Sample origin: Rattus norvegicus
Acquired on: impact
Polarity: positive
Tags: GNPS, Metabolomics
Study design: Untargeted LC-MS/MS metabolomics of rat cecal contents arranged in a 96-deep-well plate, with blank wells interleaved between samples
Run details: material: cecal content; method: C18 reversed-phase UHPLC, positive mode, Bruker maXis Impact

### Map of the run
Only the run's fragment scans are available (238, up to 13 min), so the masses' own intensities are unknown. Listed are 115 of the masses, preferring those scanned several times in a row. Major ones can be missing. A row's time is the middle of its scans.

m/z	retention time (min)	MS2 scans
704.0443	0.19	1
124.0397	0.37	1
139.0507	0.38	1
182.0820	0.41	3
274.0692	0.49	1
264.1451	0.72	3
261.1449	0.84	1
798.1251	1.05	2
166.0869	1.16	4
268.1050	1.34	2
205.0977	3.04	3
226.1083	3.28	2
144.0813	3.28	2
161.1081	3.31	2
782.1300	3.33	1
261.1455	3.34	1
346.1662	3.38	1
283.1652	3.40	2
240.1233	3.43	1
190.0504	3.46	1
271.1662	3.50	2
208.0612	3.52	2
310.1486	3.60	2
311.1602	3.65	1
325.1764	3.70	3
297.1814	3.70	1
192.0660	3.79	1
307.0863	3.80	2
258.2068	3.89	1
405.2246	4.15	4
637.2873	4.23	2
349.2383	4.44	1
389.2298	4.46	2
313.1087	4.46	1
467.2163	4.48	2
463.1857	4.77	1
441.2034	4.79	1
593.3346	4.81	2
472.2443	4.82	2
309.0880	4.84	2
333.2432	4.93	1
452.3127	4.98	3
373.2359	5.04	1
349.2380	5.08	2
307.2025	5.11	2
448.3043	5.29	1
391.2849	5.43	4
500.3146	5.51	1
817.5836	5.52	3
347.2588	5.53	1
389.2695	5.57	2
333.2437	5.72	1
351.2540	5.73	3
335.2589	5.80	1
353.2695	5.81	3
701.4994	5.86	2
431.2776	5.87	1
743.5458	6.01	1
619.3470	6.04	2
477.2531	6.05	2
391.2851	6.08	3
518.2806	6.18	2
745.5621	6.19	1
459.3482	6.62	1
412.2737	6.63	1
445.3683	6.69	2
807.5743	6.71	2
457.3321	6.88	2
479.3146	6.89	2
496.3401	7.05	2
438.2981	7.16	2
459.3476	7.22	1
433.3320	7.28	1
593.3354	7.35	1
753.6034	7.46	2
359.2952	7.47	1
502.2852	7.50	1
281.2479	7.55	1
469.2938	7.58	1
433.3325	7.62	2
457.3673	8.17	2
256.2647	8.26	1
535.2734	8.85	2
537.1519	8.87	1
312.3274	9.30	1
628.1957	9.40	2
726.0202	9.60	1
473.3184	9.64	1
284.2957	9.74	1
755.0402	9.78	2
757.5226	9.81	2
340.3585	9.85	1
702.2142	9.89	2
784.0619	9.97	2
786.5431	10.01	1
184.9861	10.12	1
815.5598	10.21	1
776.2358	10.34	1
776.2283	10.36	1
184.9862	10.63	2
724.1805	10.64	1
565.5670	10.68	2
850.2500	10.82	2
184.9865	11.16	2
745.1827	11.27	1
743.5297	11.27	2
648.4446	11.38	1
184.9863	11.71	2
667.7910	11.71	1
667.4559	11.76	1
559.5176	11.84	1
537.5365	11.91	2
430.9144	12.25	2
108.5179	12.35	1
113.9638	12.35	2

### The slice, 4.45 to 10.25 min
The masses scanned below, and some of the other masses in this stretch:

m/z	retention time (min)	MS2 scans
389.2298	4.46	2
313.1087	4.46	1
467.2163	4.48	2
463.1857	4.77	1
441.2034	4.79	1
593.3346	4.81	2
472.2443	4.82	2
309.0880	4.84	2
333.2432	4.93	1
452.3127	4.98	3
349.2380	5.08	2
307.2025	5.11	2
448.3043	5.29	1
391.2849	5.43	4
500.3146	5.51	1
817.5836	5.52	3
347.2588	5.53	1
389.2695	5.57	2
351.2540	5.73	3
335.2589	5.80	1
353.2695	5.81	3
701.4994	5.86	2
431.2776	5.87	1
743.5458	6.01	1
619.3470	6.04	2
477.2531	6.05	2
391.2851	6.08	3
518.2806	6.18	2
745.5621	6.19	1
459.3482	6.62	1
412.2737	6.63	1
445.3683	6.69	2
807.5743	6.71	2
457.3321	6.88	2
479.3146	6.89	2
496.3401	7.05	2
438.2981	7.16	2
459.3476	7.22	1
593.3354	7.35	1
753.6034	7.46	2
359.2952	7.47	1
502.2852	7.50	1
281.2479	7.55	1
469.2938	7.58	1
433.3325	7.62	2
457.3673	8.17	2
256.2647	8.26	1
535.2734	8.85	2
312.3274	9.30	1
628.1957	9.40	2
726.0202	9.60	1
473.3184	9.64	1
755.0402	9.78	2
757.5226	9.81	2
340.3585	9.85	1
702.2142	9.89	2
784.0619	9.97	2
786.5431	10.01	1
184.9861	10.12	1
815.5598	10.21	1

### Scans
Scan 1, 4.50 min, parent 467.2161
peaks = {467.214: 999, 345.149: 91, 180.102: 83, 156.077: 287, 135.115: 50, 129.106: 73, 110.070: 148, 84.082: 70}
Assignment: Low-mass fragments fit 156.077 C6H10N3O2+, 84.082 C5H10N+. Often a marker: 84.082 (lysine or pipecolate immonium); isomers are possible. Formula candidates: C24H32N2NaO6+, score 0.08.

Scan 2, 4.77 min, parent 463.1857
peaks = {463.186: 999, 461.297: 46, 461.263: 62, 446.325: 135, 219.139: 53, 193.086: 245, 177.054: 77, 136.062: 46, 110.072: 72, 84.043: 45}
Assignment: The ion is C24H28N2NaO6+. This ion alone may not settle the call.

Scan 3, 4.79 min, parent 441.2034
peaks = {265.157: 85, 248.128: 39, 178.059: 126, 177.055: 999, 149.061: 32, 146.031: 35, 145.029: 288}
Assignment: Fragments: 248.128 C14H18NO3+, 177.055 C10H9O3+, 149.061 C9H9O2+, 145.029 C9H5O2+. Putatively Diferuloyl putrescine (C24H28N2O6, [M+H]+): COc1cc(C=CC(=O)NCCCCNC(=O)C=Cc2ccc(O)c(OC)c2)ccc1O. Belongs to Phenols.

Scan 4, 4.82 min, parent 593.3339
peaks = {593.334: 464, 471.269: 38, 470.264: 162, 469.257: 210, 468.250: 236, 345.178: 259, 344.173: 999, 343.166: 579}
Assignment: Fragments: 470.264 C26H36N3O5+, 468.250 C26H34N3O5+, 343.166 C19H23N2O4+. Ion C33H45N4O6+, likely [M+H]+ of C33H44N4O6; structure open. Estimated probability 0.88. Class: Tetrapyrroles and derivatives.
Chance of each structure for C33H44N4O6 [M+H]+: CCC1=C(C)C(=O)NC1CC1=NC(=Cc2[nH]c(CC3NC(=O)C(CC)C3C)c(C)c2CCC(=O)O)C(CCC(=O)O)=C1C (in silico): 12%; CCC=C(C)C(Cc1[nH]c(C=C2N=C(CC3NC(=O)C(C)=C3CC)C(C)=C2CCC(=O)O)c(CCC(=O)O)c1C)NC=O: 4%; other: 84%

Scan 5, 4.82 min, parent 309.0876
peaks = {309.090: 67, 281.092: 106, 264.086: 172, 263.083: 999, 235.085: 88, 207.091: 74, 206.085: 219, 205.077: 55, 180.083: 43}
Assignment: Mass differences fit CO to 281.092, CH2O2 to 263.083. Fragments: 281.092 C16H13N2O3+, 263.083 C16H11N2O2+. [M+H]+ of C17H12N2O4, probably Flazin, O=C(O)c1cc2c([nH]c3ccccc32)c(-c2ccc(CO)o2)n1. Estimated probability 0.81. Class: Harmala alkaloids.
Chance of each structure for C17H12N2O4 [M+H]+: Flazin, O=C(O)c1cc2c([nH]c3ccccc32)c(-c2ccc(CO)o2)n1: 81%; other: 19%

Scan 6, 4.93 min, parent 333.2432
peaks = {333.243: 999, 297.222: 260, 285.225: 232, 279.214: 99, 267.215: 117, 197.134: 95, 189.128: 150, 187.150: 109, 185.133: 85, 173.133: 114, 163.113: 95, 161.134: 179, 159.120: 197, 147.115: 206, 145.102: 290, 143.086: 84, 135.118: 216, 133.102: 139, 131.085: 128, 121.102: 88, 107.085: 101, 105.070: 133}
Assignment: Mass differences fit 2 H2O to 297.222. [M+H]+ of C21H32O3; a weak lead is Alfaxalone, CC(=O)C1CCC2C3CCC4CC(O)CCC4(C)C3C(=O)CC12C or something close to it. Estimated probability 0.62. Class: Steroids and steroid derivatives.
Chance of each structure for C21H32O3 [M+H]+: Alfaxalone, CC(=O)C1CCC2C3CCC4CC(O)CCC4(C)C3C(=O)CC12C: 42%; CC(=O)C1CCC2C3CCC4CC(O)CCC4(C)C3C3OC3C12C: 6%; other: 52%

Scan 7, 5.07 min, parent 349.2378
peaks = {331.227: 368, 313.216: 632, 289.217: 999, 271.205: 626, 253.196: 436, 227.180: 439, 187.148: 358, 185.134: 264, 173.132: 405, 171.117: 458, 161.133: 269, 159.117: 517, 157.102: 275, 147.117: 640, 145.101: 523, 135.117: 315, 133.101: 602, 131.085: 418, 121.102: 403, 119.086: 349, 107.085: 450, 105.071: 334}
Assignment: Mass differences fit H2O to 331.227, 2 H2O to 313.216, C2H4O2 to 289.217. Assigned ions: 313.216 C21H29O2+, 289.217 C19H29O2+, 147.117 C11H15+. Tentatively CC(=O)C1(O)CCC2C3CCC4CC(O)CCC4(C)C3C(=O)CC21C (C21H32O4, [M+H]+). Estimated probability 0.69.
Chance of each structure for C21H32O4 [M+H]+: CC(=O)C1(O)CCC2C3CCC4CC(O)CCC4(C)C3C(=O)CC21C: 69%; CC(=O)C1(O)CCC2C3CC(=O)C4CC(O)CCC4(C)C3CCC21C: 5%; CC(=O)OC1CCC2C3CCC4COC(=O)CCC4(C)C3CCC12C: 3%; other: 23%

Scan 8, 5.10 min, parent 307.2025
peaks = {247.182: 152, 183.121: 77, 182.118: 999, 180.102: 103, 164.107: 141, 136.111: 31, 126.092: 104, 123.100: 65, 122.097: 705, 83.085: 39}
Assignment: Mass differences fit C2H4O2 to 247.182. Tentative composition C17H27N2O3+. Estimated probability 0.51.

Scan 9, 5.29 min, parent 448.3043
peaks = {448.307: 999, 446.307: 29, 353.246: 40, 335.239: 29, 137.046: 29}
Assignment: Tentative composition C26H42NO5+. This scan alone may not settle the call.

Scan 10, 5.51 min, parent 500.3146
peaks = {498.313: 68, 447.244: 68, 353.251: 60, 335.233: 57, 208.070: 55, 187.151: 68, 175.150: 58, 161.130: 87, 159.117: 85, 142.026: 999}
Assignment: Assigned ions: 335.233 C17H36O4P+, 159.117 C12H15+, 142.026 C2H9NO4P+. Tentative composition C26H47NO6P+. Estimated probability 0.72.
Chance of each structure for C26H46NO6P [M+H]+: CC(CCC(=O)NCCP(=O)(O)O)C1CCC2C3C(O)CC4CC(O)CCC4(C)C3CCC12C: 11%; other: 89%

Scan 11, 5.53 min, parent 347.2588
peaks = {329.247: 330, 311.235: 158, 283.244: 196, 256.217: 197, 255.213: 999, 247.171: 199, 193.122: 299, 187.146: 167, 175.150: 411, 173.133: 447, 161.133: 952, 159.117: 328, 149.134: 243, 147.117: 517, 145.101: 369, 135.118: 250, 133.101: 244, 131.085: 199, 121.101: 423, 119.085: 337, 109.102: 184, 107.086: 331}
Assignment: Mass differences fit H2O to 329.247. Fragments: 173.133 C13H17+, 161.133 C12H17+, 147.117 C11H15+, 145.101 C11H13+, 121.101 C9H13+, 107.086 C8H11+. The ion is C22H35O3+. Estimated probability 1.00. Class: Steroids and steroid derivatives.
Chance of each structure: CC1C(=O)OC2CC3C4CCC5CC(O)CCC5(C)C4CCC3(C)C21 as [M+H]+: 13%; Dinordeoxycholic acid, CC(C(=O)O)C1CCC2C3CCC4CC(O)CCC4(C)C3CC(O)C12C as [M+H-H2O]+: 6%; Bis-nor-chenodeoxycholic-acid, CC(C(=O)O)C1CCC2C3C(O)CC4CC(O)CCC4(C)C3CCC12C as [M+H-H2O]+: 4%; other: 77%

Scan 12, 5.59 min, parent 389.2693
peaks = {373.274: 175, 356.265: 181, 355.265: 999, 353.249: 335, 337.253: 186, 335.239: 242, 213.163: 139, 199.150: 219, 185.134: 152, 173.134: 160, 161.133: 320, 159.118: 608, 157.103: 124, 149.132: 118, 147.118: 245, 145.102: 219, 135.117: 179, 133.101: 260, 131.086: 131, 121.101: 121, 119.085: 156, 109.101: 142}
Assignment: Mass differences fit 2 H2O to 353.249. The ion is C24H37O4+. Estimated probability 0.99. Class: Steroids and steroid derivatives.

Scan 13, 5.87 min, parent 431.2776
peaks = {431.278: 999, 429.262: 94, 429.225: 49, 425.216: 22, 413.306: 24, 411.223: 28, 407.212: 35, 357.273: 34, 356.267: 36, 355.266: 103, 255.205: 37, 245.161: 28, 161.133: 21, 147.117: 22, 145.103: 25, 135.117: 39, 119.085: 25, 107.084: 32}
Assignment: The ion is C24H40NaO5+.

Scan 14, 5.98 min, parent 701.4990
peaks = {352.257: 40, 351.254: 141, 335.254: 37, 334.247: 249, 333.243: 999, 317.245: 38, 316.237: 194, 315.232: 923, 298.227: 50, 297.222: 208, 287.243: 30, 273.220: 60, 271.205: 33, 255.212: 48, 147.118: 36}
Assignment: Assigned product ions: 351.254 C21H35O4+, 333.243 C21H33O3+, 315.232 C21H31O2+, 297.222 C21H29O+, 255.212 C19H27+. Tentative composition C42H69O8+. Estimated probability 0.78. Class: Steroids and steroid derivatives.

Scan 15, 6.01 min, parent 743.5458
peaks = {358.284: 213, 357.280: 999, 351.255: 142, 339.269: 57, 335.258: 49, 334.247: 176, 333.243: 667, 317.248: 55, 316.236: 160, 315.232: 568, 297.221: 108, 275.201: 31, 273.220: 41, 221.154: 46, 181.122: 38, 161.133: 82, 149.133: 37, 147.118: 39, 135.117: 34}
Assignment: Low-mass fragments fit 161.133 C12H17+. Formula candidates: C43H76NaO8+, score 0.22.

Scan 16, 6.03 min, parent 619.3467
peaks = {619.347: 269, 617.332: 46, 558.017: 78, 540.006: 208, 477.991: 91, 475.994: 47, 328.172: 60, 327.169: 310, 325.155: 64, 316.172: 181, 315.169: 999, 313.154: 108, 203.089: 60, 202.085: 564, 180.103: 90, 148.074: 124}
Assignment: [M+Na]+ of C33H48N4O6, probably Stercobilinogen, CCC1C(=O)NC(Cc2[nH]c(Cc3[nH]c(CC4NC(=O)C(C)C4CC)c(C)c3CCC(=O)O)c(CCC(=O)O)c2C)C1C. Estimated probability 0.71.
Chance of each structure for C33H48N4O6 [M+Na]+: Stercobilinogen, CCC1C(=O)NC(Cc2[nH]c(Cc3[nH]c(CC4NC(=O)C(C)C4CC)c(C)c3CCC(=O)O)c(CCC(=O)O)c2C)C1C: 71%; other: 29%

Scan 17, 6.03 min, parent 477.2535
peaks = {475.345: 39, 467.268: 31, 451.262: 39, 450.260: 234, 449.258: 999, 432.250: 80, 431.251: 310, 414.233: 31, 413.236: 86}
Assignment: Mass differences fit CO to 449.258. Formula candidates: C32H33N2O2+, score 0.46.

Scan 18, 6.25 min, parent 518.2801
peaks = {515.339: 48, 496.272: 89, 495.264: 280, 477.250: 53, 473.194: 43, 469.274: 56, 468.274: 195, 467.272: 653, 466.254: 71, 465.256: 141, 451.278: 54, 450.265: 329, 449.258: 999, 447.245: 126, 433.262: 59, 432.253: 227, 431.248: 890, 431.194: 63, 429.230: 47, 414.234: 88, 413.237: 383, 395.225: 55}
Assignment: Formula candidates: C25H44NO8S+, score 0.16.

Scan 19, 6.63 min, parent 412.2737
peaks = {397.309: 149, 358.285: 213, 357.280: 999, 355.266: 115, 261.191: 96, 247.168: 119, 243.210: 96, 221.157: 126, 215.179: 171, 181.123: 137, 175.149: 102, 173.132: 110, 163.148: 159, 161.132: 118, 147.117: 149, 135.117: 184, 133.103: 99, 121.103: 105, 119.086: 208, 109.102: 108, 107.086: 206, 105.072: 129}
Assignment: Low-mass fragments fit 163.148 C12H19+, 147.117 C11H15+, 135.117 C10H15+, 119.086 C9H11+, 107.086 C8H11+.

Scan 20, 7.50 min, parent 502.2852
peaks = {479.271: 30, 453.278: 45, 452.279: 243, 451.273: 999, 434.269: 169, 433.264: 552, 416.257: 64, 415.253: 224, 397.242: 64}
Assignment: Formula candidates: C25H44NO7S+, score 0.61. Assuming C25H44NO7S+: assigned product ions: 433.264 C22H41O6S+, 415.253 C22H39O5S+.

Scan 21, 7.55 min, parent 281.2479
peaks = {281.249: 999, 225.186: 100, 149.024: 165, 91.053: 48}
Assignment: Tentative composition C18H33O2+.

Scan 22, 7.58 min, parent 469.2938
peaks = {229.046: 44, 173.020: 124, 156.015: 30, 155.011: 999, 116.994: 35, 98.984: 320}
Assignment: Tentatively the lipid LPG O-16:1 (C22H45O8P, [M+H]+). Estimated probability 0.69.

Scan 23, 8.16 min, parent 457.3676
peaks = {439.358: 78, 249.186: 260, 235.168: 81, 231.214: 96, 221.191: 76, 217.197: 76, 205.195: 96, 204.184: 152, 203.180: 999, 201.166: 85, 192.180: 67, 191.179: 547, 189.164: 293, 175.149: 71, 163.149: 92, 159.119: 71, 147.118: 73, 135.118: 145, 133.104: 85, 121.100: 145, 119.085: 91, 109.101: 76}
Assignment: [M+H]+ of C30H48O3; a weak lead is Oleanolic acid, CC1(C)CCC2(C(=O)O)CCC3(C)C(=CCC4C5(C)CCC(O)C(C)(C)C5CCC43C)C2C1 or something close to it. Estimated probability 0.69. Class: Prenol lipids.
Chance of each structure for C30H48O3 [M+H]+: Oleanolic acid, CC1(C)CCC2(C(=O)O)CCC3(C)C(=CCC4C5(C)CCC(O)C(C)(C)C5CCC43C)C2C1: 21%; Ursolic acid, CC1CCC2(C(=O)O)CCC3(C)C(=CCC4C5(C)CCC(O)C(C)(C)C5CCC43C)C2C1C: 12%; Katonic acid, CC1(C(=O)O)CCC2(C)CCC3(C)C(=CCC4C5(C)CCC(O)C(C)(C)C5CCC43C)C2C1: 7%; Ursolic acid (Malol), CC1CC(C(=O)O)C2CCC3(C)C(=CCC4C5(C)CCC(O)C(C)(C)C5CCC43C)C2C1C: 5%; Oleanolic Acid (Caryophyllin), CC1(C)CC(C(=O)O)C2CCC3(C)C(=CCC4C5(C)CCC(O)C(C)(C)C5CCC43C)C2C1: 5%; other: 50%

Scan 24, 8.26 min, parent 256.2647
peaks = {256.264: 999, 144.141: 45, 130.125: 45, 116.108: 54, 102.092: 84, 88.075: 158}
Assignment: Assigned product ions: 116.108 C6H14NO+, 102.092 C5H12NO+, 88.075 C4H10NO+. [M+H]+ of C16H33NO; probably Palmitamide, CCCCCCCCCCCCCCCC(N)=O or a near isomer. Estimated probability 0.76. Class: Fatty Acyls.

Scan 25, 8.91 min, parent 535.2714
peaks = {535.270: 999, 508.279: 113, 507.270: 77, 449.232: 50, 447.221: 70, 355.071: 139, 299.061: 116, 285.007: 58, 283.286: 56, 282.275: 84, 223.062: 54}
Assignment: Reads as siloxane background ion. Estimated probability 0.95.

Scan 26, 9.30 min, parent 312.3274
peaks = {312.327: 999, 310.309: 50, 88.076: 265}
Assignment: Ion C20H42NO+, likely [M+H]+ of C20H41NO; structure open. Estimated probability 0.82.
Chance of each structure for C20H41NO [M+H]+: 4-hexadecylmorpholine, CCCCCCCCCCCCCCCCN1CCOCC1: 34%; other: 66%

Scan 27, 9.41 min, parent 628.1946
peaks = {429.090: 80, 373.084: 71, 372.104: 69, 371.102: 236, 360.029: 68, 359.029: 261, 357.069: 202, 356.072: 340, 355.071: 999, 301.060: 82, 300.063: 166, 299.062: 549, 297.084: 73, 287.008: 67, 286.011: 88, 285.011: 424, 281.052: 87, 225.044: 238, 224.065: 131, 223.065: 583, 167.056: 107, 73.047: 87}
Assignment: Reads as siloxane background ion. Estimated probability 0.95.

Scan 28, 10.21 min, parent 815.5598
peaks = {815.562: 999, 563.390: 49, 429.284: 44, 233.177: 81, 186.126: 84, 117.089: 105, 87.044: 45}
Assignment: Tentative composition C46H81NaO8P+. This ion alone may not settle the call.

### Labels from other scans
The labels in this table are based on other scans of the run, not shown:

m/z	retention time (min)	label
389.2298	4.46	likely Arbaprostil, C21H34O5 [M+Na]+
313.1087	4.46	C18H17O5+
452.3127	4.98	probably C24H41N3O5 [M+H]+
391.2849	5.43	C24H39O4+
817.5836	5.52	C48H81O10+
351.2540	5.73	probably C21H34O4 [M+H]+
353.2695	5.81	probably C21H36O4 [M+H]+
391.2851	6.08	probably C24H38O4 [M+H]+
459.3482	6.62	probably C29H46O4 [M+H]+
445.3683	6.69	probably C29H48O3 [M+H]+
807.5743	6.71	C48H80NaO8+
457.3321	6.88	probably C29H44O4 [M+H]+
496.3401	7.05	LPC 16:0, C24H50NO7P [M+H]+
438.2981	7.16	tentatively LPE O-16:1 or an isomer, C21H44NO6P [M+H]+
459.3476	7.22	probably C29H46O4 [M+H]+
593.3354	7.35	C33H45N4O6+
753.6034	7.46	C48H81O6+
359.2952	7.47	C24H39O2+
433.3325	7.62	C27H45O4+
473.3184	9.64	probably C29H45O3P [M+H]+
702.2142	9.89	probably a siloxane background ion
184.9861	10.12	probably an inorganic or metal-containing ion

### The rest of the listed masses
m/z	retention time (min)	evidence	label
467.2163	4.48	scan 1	unlabelled
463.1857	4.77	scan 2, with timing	probably [M+Na]+ of the molecule that gives 441.2034 (putatively Diferuloyl putrescine)
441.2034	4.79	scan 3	putatively Diferuloyl putrescine, C24H28N2O6 [M+H]+
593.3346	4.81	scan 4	probably C33H44N4O6 [M+H]+
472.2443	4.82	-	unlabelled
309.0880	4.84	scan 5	likely Flazin, C17H12N2O4 [M+H]+
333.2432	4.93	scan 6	tentatively Alfaxalone or an isomer, C21H32O3 [M+H]+
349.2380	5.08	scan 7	tentatively CC(=O)C1(O)CCC2C3CCC4CC(O)CCC4(C)C3C(=O)CC21C, C21H32O4 [M+H]+
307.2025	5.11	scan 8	tentatively C17H27N2O3+
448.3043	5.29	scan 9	tentatively C26H42NO5+
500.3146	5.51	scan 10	tentatively C26H47NO6P+
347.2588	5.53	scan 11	C22H35O3+
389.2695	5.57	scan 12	C24H37O4+
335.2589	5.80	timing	probably [M+H-H2O]+ of the molecule that gives 353.2695 (C21H36O4)
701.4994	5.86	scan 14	tentatively C42H69O8+
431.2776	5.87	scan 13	probably C24H40NaO5+
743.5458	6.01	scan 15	unlabelled
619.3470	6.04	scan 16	likely Stercobilinogen, C33H48N4O6 [M+Na]+
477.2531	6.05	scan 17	unlabelled
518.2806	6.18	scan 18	unlabelled
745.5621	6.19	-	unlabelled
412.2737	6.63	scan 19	unlabelled
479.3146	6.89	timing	probably [M+Na]+ of the molecule that gives 457.3321 (C29H44O4)
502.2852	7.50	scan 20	unlabelled
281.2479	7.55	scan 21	tentatively C18H33O2+
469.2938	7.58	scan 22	tentatively LPG O-16:1, C22H45O8P [M+H]+
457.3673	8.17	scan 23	tentatively Oleanolic acid or an isomer, C30H48O3 [M+H]+
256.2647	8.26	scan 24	likely Palmitamide or an isomer, C16H33NO [M+H]+, usually a lab contaminant
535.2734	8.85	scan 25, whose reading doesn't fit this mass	unlabelled
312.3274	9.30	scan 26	probably C20H41NO [M+H]+
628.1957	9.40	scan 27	probably a siloxane background ion
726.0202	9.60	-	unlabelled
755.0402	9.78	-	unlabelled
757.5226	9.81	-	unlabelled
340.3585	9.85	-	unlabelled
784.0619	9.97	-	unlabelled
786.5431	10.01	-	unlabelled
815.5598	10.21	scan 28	tentatively C46H81NaO8P+

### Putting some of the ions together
- At 4.79 min, 2 masses probably come from one molecule, putatively Diferuloyl putrescine (C24H28N2O6): 441.2034 [M+H]+ and 463.1857 [M+Na]+.
- At 5.81 min, 2 masses probably come from one molecule, C21H36O4: 353.2695 [M+H]+ and 335.2589 [M+H-H2O]+.
- At 6.88 min, 2 masses probably come from one molecule, C29H44O4: 457.3321 [M+H]+ and 479.3146 [M+Na]+.